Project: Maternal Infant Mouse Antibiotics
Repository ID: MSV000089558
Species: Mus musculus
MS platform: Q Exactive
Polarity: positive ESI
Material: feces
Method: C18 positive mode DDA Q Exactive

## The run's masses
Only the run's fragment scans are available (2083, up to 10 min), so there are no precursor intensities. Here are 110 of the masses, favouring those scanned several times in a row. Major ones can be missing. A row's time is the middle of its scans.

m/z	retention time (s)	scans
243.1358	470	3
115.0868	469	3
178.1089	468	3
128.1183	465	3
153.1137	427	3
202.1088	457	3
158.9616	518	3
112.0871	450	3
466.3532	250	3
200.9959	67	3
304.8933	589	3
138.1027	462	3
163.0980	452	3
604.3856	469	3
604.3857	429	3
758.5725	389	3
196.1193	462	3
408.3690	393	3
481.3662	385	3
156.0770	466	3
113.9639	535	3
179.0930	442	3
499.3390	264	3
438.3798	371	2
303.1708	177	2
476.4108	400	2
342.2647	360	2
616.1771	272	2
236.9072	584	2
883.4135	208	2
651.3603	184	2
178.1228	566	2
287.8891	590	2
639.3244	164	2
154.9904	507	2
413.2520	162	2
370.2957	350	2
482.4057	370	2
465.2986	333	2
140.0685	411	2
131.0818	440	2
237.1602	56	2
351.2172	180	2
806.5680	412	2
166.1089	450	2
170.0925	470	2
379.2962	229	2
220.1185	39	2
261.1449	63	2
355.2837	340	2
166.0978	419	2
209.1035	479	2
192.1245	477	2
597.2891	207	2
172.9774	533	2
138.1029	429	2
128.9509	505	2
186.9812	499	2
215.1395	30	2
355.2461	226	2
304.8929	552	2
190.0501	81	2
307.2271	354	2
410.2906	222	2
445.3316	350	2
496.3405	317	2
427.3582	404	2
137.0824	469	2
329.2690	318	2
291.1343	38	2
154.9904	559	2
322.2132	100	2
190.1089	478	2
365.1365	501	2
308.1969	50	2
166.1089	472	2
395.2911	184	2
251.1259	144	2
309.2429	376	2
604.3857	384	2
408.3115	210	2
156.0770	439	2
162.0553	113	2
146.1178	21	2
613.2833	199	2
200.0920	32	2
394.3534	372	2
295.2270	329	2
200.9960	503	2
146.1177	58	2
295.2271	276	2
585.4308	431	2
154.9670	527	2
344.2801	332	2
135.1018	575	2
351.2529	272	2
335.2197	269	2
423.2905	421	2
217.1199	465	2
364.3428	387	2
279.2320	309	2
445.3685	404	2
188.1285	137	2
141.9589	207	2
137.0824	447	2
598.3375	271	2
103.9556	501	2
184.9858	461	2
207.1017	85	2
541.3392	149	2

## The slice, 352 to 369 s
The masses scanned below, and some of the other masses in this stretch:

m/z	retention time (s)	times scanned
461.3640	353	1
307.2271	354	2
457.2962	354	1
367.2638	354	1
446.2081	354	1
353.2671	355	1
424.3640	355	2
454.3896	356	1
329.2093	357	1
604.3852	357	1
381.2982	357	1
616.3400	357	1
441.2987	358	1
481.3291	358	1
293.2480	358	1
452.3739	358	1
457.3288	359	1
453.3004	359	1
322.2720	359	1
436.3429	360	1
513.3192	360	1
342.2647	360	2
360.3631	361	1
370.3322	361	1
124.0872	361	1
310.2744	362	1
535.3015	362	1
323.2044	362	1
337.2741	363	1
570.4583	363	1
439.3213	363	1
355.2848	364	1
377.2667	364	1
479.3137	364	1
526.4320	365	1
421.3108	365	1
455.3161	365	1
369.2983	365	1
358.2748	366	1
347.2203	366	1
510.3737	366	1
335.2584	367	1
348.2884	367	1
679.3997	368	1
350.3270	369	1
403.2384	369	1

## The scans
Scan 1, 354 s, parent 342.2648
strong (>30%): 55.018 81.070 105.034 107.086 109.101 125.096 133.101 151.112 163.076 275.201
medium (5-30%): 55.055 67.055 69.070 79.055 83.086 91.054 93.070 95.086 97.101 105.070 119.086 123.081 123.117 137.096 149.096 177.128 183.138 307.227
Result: A weak lead: FA 18:3;O2 methyl ester, C19H32O4, [M+NH4]+.
Peaks: 55.018 = C3H3O+; 55.055 = C4H7+; 67.055 = C5H7+; 69.070 = C5H9+; 79.055 = C6H7+; 81.070 = C6H9+; 83.086 = C6H11+; 91.054 = C7H7+; 93.070 = C7H9+; 95.086 = C7H11+; 97.101 = C7H13+; 105.034 = C7H5O+; 105.070 = C8H9+; 107.086 = C8H11+; 109.101 = C8H13+; 119.086 = C9H11+; 123.081 = C8H11O+; 123.117 = C9H15+; 125.096 = C8H13O+; 133.101 = C10H13+; 137.096 = C9H13O+; 149.096 = C10H13O+; 151.112 = C10H15O+ (C9H21NO3 lost); 163.076 = C10H11O2+; 177.128 = C12H17O+; 183.138 = C11H19O2+ (C8H17NO2 lost); 275.201 = C18H27O2+; 307.227 = C19H31O3+ (H2O + NH3 lost)

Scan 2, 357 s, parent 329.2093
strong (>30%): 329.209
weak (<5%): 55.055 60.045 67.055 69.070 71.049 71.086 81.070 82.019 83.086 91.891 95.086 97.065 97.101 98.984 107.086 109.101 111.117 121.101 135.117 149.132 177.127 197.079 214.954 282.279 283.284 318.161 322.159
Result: The ion is C19H30NaO3+. Another ion of the same compound would help confirm this.
Peaks: 55.055 = C4H7+; 67.055 = C5H7+; 69.070 = C5H9+; 71.049 = C4H7O+; 71.086 = C5H11+; 81.070 = C6H9+; 83.086 = C6H11+; 95.086 = C7H11+; 97.065 = C6H9O+; 97.101 = C7H13+; 107.086 = C8H11+; 109.101 = C8H13+; 111.117 = C8H15+; 135.117 = C10H15+ (C9H15NaO3 lost); 149.132 = C11H17+ (C8H13NaO3 lost); 177.127 = C12H17O+ (C7H13NaO2 lost); 329.209 = C19H30NaO3+ (precursor)

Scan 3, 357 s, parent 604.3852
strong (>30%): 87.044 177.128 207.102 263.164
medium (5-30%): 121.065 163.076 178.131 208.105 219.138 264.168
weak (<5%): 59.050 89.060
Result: Likely Cc1cc(CCC(=O)OCCOCCOCCOC(=O)CCc2cc(C)c(O)c(C(C)(C)C)c2)cc(C(C)(C)C)c1O (C34H50O8, [M+NH4]+). Likely class: Benzene and substituted derivatives.
Possible structures for C34H50O8 [M+NH4]+ (probability): Cc1cc(CCC(=O)OCCOCCOCCOC(=O)CCc2cc(C)c(O)c(C(C)(C)C)c2)cc(C(C)(C)C)c1O, p=0.85; other, p=0.15
Peaks: 87.044 = C4H7O2+; 121.065 = C8H9O+; 163.076 = C10H11O2+; 177.128 = C12H17O+; 207.102 = C12H15O3+; 219.138 = C14H19O2+; 263.164 = C16H23O3+

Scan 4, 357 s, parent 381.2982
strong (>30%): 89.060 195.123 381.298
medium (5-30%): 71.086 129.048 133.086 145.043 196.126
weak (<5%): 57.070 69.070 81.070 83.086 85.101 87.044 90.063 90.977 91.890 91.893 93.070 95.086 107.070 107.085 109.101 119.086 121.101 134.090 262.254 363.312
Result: C21H42NaO4+; most likely C21H42O4 as [M+Na]+. No structure assigned.
Peaks: 57.070 = C4H9+; 69.070 = C5H9+; 71.086 = C5H11+; 81.070 = C6H9+; 83.086 = C6H11+; 85.101 = C6H13+; 87.044 = C4H7O2+; 93.070 = C7H9+; 95.086 = C7H11+; 107.070 = C4H11O3+; 107.085 = C8H11+; 109.101 = C8H13+; 119.086 = C9H11+; 381.298 = C21H42NaO4+ (precursor)

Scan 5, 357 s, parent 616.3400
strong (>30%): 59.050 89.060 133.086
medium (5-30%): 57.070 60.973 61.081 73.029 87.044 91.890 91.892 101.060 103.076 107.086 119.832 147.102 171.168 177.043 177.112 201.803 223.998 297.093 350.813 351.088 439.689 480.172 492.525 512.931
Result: Fragments with one fitting formula: 147.102 C7H15O3+, 133.086 C6H13O3+, 107.086 C8H11+, 103.076 C5H11O2+, 101.060 C5H9O2+, 89.060 C4H9O2+, 87.044 C4H7O2+, 73.029 C3H5O2+, 59.050 C3H7O+. Often a marker: 133.086 (polyethylene glycol unit), 89.060 (polyethylene glycol unit); isomers are possible. No formula scored well. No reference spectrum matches.

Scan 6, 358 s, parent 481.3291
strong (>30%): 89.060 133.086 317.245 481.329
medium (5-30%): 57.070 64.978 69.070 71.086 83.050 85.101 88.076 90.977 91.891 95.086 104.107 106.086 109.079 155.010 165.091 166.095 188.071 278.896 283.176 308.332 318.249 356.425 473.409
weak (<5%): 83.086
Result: Tentative composition C29H46NaO4+.
Peaks: 57.070 = C4H9+; 69.070 = C5H9+; 71.086 = C5H11+; 83.050 = C5H7O+; 83.086 = C6H11+; 85.101 = C6H13+; 95.086 = C7H11+; 165.091 = C10H13O2+; 317.245 = C19H34NaO2+ (C10H12O2 lost); 481.329 = C29H46NaO4+ (precursor)

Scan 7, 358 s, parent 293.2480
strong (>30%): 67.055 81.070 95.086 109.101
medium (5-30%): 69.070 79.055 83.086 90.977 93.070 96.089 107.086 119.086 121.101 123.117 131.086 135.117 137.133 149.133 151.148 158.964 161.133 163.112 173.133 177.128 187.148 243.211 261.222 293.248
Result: The ion is C19H33O2+. Likely class: Fatty Acyls.
Peaks: 67.055 = C5H7+; 69.070 = C5H9+; 79.055 = C6H7+; 81.070 = C6H9+; 83.086 = C6H11+; 93.070 = C7H9+; 95.086 = C7H11+ (C12H22O2 lost); 107.086 = C8H11+ (C11H22O2 lost); 109.101 = C8H13+ (C11H20O2 lost); 119.086 = C9H11+ (C10H22O2 lost); 123.117 = C9H15+ (C10H18O2 lost); 131.086 = C10H11+; 135.117 = C10H15+ (C9H18O2 lost); 137.133 = C10H17+ (C9H16O2 lost); 149.133 = C11H17+ (C8H16O2 lost); 151.148 = C11H19+ (C8H14O2 lost); 161.133 = C12H17+ (C7H16O2 lost); 163.112 = C11H15O+ (C8H18O lost); 177.128 = C12H17O+ (C7H16O lost); 243.211 = C18H27+; 261.222 = C18H29O+ (CH4O lost); 293.248 = C19H33O2+ (precursor)

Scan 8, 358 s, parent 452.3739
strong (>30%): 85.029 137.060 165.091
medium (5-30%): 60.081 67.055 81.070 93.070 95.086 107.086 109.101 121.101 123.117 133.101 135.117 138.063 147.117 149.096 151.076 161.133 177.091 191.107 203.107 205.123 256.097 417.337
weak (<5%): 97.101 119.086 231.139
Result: The ion is C27H50NO4+.
Peaks: 67.055 = C5H7+; 81.070 = C6H9+; 85.029 = C4H5O2+; 93.070 = C7H9+; 95.086 = C7H11+; 97.101 = C7H13+; 107.086 = C8H11+; 109.101 = C8H13+; 119.086 = C9H11+; 123.117 = C9H15+; 133.101 = C10H13+; 135.117 = C10H15+; 137.060 = C8H9O2+; 147.117 = C11H15+; 149.096 = C10H13O+; 151.076 = C9H11O2+; 161.133 = C12H17+; 165.091 = C10H13O2+; 177.091 = C11H13O2+; 191.107 = C12H15O2+; 203.107 = C13H15O2+; 205.123 = C13H17O2+; 231.139 = C15H19O2+; 417.337 = C27H45O3+ (H2O + NH3 lost)

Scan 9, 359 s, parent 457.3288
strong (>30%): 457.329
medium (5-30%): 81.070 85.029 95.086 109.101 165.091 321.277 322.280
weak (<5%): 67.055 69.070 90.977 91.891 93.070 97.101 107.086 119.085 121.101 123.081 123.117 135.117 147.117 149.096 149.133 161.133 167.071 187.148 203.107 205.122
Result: C27H46NaO4+; most likely C27H46O4 as [M+Na]+. No structure assigned. Another ion of the same compound would help confirm this.
Peaks: 67.055 = C5H7+; 69.070 = C5H9+; 81.070 = C6H9+; 85.029 = C4H5O2+; 93.070 = C7H9+; 95.086 = C7H11+; 97.101 = C7H13+; 107.086 = C8H11+; 109.101 = C8H13+; 119.085 = C9H11+; 123.081 = C8H11O+; 123.117 = C9H15+; 135.117 = C10H15+; 147.117 = C11H15+; 149.096 = C10H13O+; 149.133 = C11H17+; 161.133 = C12H17+; 165.091 = C10H13O2+; 167.071 = C9H11O3+; 187.148 = C14H19+; 203.107 = C13H15O2+; 205.122 = C13H17O2+; 321.277 = C19H38NaO2+ (C8H8O2 lost); 457.329 = C27H46NaO4+ (precursor)

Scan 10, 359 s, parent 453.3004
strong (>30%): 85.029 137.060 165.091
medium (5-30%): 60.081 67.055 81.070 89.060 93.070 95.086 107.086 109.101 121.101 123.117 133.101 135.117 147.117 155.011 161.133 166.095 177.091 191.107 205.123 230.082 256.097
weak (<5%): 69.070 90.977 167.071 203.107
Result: Tentative composition C29H41O4+.
Possible structures for C29H40O4 [M+H]+ (probability): dihydrocelastrol, Cc1c(O)c(O)cc2c1CC=C1C2(C)CCC2(C)C3CC(C)(C(=O)O)CCC3(C)CCC12C, p=0.48; other, p=0.52
Peaks: 67.055 = C5H7+; 69.070 = C5H9+; 81.070 = C6H9+; 85.029 = C4H5O2+; 93.070 = C7H9+; 95.086 = C7H11+; 107.086 = C8H11+; 109.101 = C8H13+; 123.117 = C9H15+; 133.101 = C10H13+; 135.117 = C10H15+; 137.060 = C8H9O2+; 147.117 = C11H15+; 161.133 = C12H17+; 165.091 = C10H13O2+; 167.071 = C9H11O3+; 177.091 = C11H13O2+; 191.107 = C12H15O2+; 203.107 = C13H15O2+; 205.123 = C13H17O2+

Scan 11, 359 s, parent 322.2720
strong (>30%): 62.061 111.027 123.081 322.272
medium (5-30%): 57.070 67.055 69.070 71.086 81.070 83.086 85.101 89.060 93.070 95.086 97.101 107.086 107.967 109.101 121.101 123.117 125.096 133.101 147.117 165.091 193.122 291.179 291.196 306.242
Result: [M+Na]+ of C18H37NO2; probably Palmitoylethanolamide, CCCCCCCCCCCCCCCC(=O)NCCO or a near isomer. Likely class: Organonitrogen compounds. Another ion of the same compound would help confirm this.
Peaks: 57.070 = C4H9+; 62.061 = C2H8NO+; 67.055 = C5H7+; 69.070 = C5H9+; 71.086 = C5H11+; 81.070 = C6H9+; 83.086 = C6H11+; 85.101 = C6H13+; 93.070 = C7H9+; 95.086 = C7H11+; 97.101 = C7H13+; 107.086 = C8H11+; 109.101 = C8H13+; 123.081 = C8H11O+; 123.117 = C9H15+; 125.096 = C8H13O+; 133.101 = C10H13+; 147.117 = C11H15+; 322.272 = C18H37NNaO2+ (precursor)

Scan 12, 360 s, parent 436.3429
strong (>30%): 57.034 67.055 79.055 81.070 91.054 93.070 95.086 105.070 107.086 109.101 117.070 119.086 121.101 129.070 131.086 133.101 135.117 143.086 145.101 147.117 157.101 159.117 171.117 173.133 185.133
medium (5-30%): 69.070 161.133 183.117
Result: A weak lead: MG 23:5, C26H42O4, [M+NH4]+.
Peaks: 57.034 = C3H5O+; 67.055 = C5H7+; 69.070 = C5H9+; 79.055 = C6H7+; 81.070 = C6H9+; 91.054 = C7H7+; 93.070 = C7H9+; 95.086 = C7H11+; 105.070 = C8H9+; 107.086 = C8H11+; 109.101 = C8H13+; 117.070 = C9H9+; 119.086 = C9H11+; 129.070 = C10H9+; 131.086 = C10H11+; 133.101 = C10H13+; 135.117 = C10H15+; 143.086 = C11H11+; 145.101 = C11H13+; 147.117 = C11H15+; 157.101 = C12H13+; 159.117 = C12H15+; 161.133 = C12H17+; 171.117 = C13H15+; 173.133 = C13H17+; 183.117 = C14H15+; 185.133 = C14H17+

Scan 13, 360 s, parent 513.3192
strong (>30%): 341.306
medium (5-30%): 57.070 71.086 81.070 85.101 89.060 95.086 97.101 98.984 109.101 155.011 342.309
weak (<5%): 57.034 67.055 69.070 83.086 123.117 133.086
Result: Likely the lipid LPG 18:0 (C24H49O9P, [M+H]+).
Peaks: 57.070 = C4H9+; 71.086 = C5H11+; 81.070 = C6H9+; 83.086 = C6H11+; 85.101 = C6H13+; 89.060 = C4H9O2+; 95.086 = C7H11+; 97.101 = C7H13+; 98.984 = H4O4P+; 109.101 = C8H13+; 155.011 = C3H8O5P+; 341.306 = C21H41O3+ (C3H9O6P lost)

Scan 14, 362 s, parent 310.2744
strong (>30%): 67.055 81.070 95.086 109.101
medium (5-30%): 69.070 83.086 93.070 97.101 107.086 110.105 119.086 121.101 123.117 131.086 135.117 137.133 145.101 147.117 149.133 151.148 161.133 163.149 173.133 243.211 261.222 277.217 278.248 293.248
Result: A weak lead: FA 18:3 methyl ester, C19H32O2, [M+NH4]+.
Peaks: 67.055 = C5H7+; 69.070 = C5H9+; 81.070 = C6H9+; 83.086 = C6H11+; 93.070 = C7H9+; 95.086 = C7H11+; 97.101 = C7H13+; 107.086 = C8H11+; 109.101 = C8H13+; 119.086 = C9H11+; 123.117 = C9H15+ (C10H21NO2 lost); 131.086 = C10H11+; 135.117 = C10H15+ (C9H21NO2 lost); 137.133 = C10H17+ (C9H19NO2 lost); 145.101 = C11H13+; 147.117 = C11H15+; 149.133 = C11H17+ (C8H19NO2 lost); 151.148 = C11H19+ (C8H17NO2 lost); 161.133 = C12H17+; 163.149 = C12H19+ (C7H17NO2 lost); 243.211 = C18H27+; 261.222 = C18H29O+; 278.248 = C18H32NO+ (CH4O lost); 293.248 = C19H33O2+ (NH3 lost)

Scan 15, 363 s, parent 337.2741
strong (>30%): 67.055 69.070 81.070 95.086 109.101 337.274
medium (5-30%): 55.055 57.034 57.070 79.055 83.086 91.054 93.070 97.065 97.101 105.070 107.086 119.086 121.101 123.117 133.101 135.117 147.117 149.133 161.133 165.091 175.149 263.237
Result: The ion is C21H37O3+.
Peaks: 55.055 = C4H7+; 57.034 = C3H5O+; 57.070 = C4H9+; 67.055 = C5H7+; 69.070 = C5H9+; 79.055 = C6H7+; 81.070 = C6H9+; 83.086 = C6H11+; 91.054 = C7H7+; 93.070 = C7H9+; 95.086 = C7H11+; 97.065 = C6H9O+; 97.101 = C7H13+; 105.070 = C8H9+; 107.086 = C8H11+; 109.101 = C8H13+; 119.086 = C9H11+; 123.117 = C9H15+; 133.101 = C10H13+; 135.117 = C10H15+; 147.117 = C11H15+ (C10H22O3 lost); 149.133 = C11H17+ (C10H20O3 lost); 161.133 = C12H17+ (C9H20O3 lost); 165.091 = C10H13O2+ (C11H24O lost); 175.149 = C13H19+ (C8H18O3 lost); 263.237 = C18H31O+ (C3H6O2 lost); 337.274 = C21H37O3+ (precursor)

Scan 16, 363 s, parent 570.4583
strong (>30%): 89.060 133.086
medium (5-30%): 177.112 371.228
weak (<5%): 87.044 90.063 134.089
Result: C29H64NO9+; most likely C29H60O9 as [M+NH4]+. No structure assigned. Likely class: Organooxygen compounds.
Possible structures for C29H60O9 [M+NH4]+ (probability): CCCCCCCCCCCC(C)OCCOCCOCCOCCOCCOCCOCCOCCO, p=0.26; CCCCCCCCCCCCCOCCOCCOCCOCCOCCOCCOCCOCCO, p=0.14; CCCCCCCCCCC(CC)OCCOCCOCCOCCOCCOCCOCCOCCO (in silico), p=0.04; CCCCCCC(CCCCCC)OCCOCCOCCOCCOCCOCCOCCOCCO (in silico), p=0.03; other, p=0.53
Peaks: 87.044 = C4H7O2+; 89.060 = C4H9O2+; 133.086 = C6H13O3+; 177.112 = C8H17O4+; 371.228 = C16H35O9+ (C13H29N lost)

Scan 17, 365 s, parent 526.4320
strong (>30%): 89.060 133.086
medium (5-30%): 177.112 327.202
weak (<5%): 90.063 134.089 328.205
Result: C27H60NO8+; most likely C27H56O8 as [M+NH4]+. No structure assigned. Likely class: Organooxygen compounds.
Possible structures for C27H56O8 [M+NH4]+ (probability): CCCCCCCCCCCCCOCCOCCOCCOCCOCCOCCOCCO, p=0.19; CCCCCCCCCCCC(C)OCCOCCOCCOCCOCCOCCOCCO (in silico), p=0.10; other, p=0.71
Peaks: 327.202 = C14H31O8+ (C13H29N lost)

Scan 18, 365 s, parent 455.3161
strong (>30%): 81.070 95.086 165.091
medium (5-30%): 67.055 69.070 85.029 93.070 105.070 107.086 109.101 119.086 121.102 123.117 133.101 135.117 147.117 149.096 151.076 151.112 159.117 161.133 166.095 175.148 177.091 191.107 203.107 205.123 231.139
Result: The ion is C29H43O4+. Likely class: Prenol lipids.
Peaks: 67.055 = C5H7+; 69.070 = C5H9+; 81.070 = C6H9+; 85.029 = C4H5O2+; 93.070 = C7H9+; 95.086 = C7H11+; 105.070 = C8H9+; 107.086 = C8H11+; 109.101 = C8H13+; 119.086 = C9H11+; 123.117 = C9H15+; 133.101 = C10H13+; 135.117 = C10H15+; 147.117 = C11H15+; 149.096 = C10H13O+; 151.076 = C9H11O2+; 151.112 = C10H15O+; 159.117 = C12H15+; 161.133 = C12H17+; 165.091 = C10H13O2+; 175.148 = C13H19+; 177.091 = C11H13O2+; 191.107 = C12H15O2+; 203.107 = C13H15O2+; 205.123 = C13H17O2+; 231.139 = C15H19O2+

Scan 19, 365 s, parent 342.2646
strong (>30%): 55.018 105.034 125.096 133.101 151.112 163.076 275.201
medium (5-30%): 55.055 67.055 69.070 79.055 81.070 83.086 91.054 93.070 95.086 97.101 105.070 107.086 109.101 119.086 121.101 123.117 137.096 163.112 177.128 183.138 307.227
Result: The ion is C19H36NO4+.
Peaks: 55.018 = C3H3O+; 55.055 = C4H7+; 67.055 = C5H7+; 69.070 = C5H9+; 79.055 = C6H7+; 81.070 = C6H9+; 83.086 = C6H11+; 91.054 = C7H7+; 93.070 = C7H9+; 95.086 = C7H11+; 97.101 = C7H13+; 105.034 = C7H5O+; 105.070 = C8H9+; 107.086 = C8H11+; 109.101 = C8H13+; 119.086 = C9H11+; 123.117 = C9H15+; 125.096 = C8H13O+; 133.101 = C10H13+; 137.096 = C9H13O+; 151.112 = C10H15O+ (C9H21NO3 lost); 163.076 = C10H11O2+; 163.112 = C11H15O+; 177.128 = C12H17O+; 183.138 = C11H19O2+ (C8H17NO2 lost); 275.201 = C18H27O2+; 307.227 = C19H31O3+ (H2O + NH3 lost)

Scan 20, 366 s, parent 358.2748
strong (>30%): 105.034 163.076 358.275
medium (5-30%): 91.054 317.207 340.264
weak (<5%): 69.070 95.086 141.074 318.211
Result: C23H36NO2+ fits the precursor's mass; [M+H]+ of C23H35NO2. Structure not assigned.
Peaks: 91.054 = C7H7+; 105.034 = C7H5O+; 163.076 = C10H11O2+ (C13H25N lost); 340.264 = C23H34NO+ (H2O lost); 358.275 = C23H36NO2+ (precursor)

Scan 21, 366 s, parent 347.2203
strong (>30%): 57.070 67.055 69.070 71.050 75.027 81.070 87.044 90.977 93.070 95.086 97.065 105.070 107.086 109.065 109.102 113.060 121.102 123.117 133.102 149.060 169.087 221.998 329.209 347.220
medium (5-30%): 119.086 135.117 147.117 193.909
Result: The ion is C19H32NaO4+. Another ion of the same compound would help confirm this.
Peaks: 57.070 = C4H9+; 67.055 = C5H7+; 69.070 = C5H9+; 71.050 = C4H7O+; 81.070 = C6H9+; 87.044 = C4H7O2+; 93.070 = C7H9+; 95.086 = C7H11+; 97.065 = C6H9O+; 105.070 = C8H9+; 107.086 = C8H11+; 109.065 = C7H9O+; 109.102 = C8H13+; 113.060 = C6H9O2+; 119.086 = C9H11+; 123.117 = C9H15+; 133.102 = C10H13+; 135.117 = C10H15+; 147.117 = C11H15+; 149.060 = C9H9O2+; 169.087 = C9H13O3+ (C10H19NaO lost); 329.209 = C19H30NaO3+ (H2O lost); 347.220 = C19H32NaO4+ (precursor)

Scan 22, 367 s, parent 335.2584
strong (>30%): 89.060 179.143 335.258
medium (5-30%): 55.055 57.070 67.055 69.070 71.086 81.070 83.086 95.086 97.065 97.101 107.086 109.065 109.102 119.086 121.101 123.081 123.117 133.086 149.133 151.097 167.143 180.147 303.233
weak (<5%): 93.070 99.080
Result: The ion is C21H35O3+.
Possible structures (probability): methyl 9-(3,4-dimethyl-5-pentylfuran-2-yl)non-8-enoate, CCCCCc1oc(C=CCCCCCCC(=O)OC)c(C)c1C as [M+H]+, p=0.23; CCCCCc1oc(C(O)CCCCCCCC(=O)OC)c(C)c1C as [M+H-H2O]+, p=0.04; other, p=0.73
Peaks: 55.055 = C4H7+; 57.070 = C4H9+; 67.055 = C5H7+; 69.070 = C5H9+; 71.086 = C5H11+; 81.070 = C6H9+; 83.086 = C6H11+; 93.070 = C7H9+; 95.086 = C7H11+; 97.065 = C6H9O+; 97.101 = C7H13+; 99.080 = C6H11O+; 107.086 = C8H11+; 109.065 = C7H9O+; 109.102 = C8H13+; 119.086 = C9H11+; 123.081 = C8H11O+; 123.117 = C9H15+; 149.133 = C11H17+ (C10H18O3 lost); 167.143 = C11H19O+ (C10H16O2 lost); 179.143 = C12H19O+ (C9H16O2 lost); 303.233 = C20H31O2+ (CH4O lost); 335.258 = C21H35O3+ (precursor)

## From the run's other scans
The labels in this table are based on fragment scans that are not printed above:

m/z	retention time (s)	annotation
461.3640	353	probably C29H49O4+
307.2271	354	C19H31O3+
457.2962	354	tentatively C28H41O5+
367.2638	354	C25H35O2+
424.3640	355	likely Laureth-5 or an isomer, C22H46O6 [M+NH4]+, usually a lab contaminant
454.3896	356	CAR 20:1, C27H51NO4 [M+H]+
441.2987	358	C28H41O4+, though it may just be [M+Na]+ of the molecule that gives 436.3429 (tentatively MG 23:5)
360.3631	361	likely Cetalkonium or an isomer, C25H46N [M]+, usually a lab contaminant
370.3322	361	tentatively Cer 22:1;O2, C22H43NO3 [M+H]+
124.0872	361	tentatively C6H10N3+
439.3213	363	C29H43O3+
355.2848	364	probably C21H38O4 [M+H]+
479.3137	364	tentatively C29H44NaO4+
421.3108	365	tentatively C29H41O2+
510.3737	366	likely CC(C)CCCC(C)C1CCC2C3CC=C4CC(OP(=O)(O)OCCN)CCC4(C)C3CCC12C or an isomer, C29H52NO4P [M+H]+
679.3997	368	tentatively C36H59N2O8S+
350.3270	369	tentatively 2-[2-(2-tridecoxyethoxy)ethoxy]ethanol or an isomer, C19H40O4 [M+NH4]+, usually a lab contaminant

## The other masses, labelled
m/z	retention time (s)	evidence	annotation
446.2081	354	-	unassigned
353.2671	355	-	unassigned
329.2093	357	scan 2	probably C19H30NaO3+
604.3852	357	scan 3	likely Cc1cc(CCC(=O)OCCOCCOCCOC(=O)CCc2cc(C)c(O)c(C(C)(C)C)c2)cc(C(C)(C)C)c1O, C34H50O8 [M+NH4]+, usually a lab contaminant
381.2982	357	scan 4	probably C21H42O4 [M+Na]+
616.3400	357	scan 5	unassigned
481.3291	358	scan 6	tentatively C29H46NaO4+
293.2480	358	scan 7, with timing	probably [M+H]+ of the molecule that gives 310.2744 (tentatively FA 18:3 methyl ester)
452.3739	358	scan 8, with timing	probably [M+NH4]+ of the molecule that gives 457.3288 (C27H46O4)
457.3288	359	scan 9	probably C27H46O4 [M+Na]+
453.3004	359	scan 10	tentatively C29H41O4+
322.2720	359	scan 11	likely Palmitoylethanolamide or an isomer, C18H37NO2 [M+Na]+
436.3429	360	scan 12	tentatively MG 23:5, C26H42O4 [M+NH4]+
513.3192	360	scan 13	likely LPG 18:0, C24H49O9P [M+H]+
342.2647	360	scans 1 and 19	tentatively FA 18:3;O2 methyl ester, C19H32O4 [M+NH4]+
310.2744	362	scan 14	tentatively FA 18:3 methyl ester, C19H32O2 [M+NH4]+
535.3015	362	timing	probably [M+Na]+ of the molecule that gives 513.3192 (likely LPG 18:0)
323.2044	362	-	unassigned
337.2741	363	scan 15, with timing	probably [M+H-H2O]+ of the molecule that gives 355.2848 (C21H38O4)
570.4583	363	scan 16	probably C29H60O9 [M+NH4]+, in a PEG-type series, so probably a contaminant
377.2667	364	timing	probably [M+Na]+ of the molecule that gives 355.2848 (C21H38O4)
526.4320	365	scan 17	probably C27H56O8 [M+NH4]+, in a PEG-type series, so probably a contaminant
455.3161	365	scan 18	C29H43O4+
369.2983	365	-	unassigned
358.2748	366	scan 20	probably C23H35NO2 [M+H]+
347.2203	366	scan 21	probably C19H32NaO4+
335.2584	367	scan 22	C21H35O3+
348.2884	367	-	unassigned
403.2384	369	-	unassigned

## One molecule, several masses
- At 359 s, 2 masses probably come from one molecule, C27H46O4: 457.3288 [M+Na]+ and 452.3739 [M+NH4]+.
- At 360 s, 2 masses probably come from one molecule, likely LPG 18:0 (C24H49O9P): 513.3192 [M+H]+ and 535.3015 [M+Na]+.
- At 362 s, 2 masses probably come from one molecule, tentatively FA 18:3 methyl ester (C19H32O2): 310.2744 [M+NH4]+ and 293.2480 [M+H]+.
- At 364 s, 3 masses probably come from one molecule, C21H38O4: 355.2848 [M+H]+, 377.2667 [M+Na]+ and 337.2741 [M+H-H2O]+.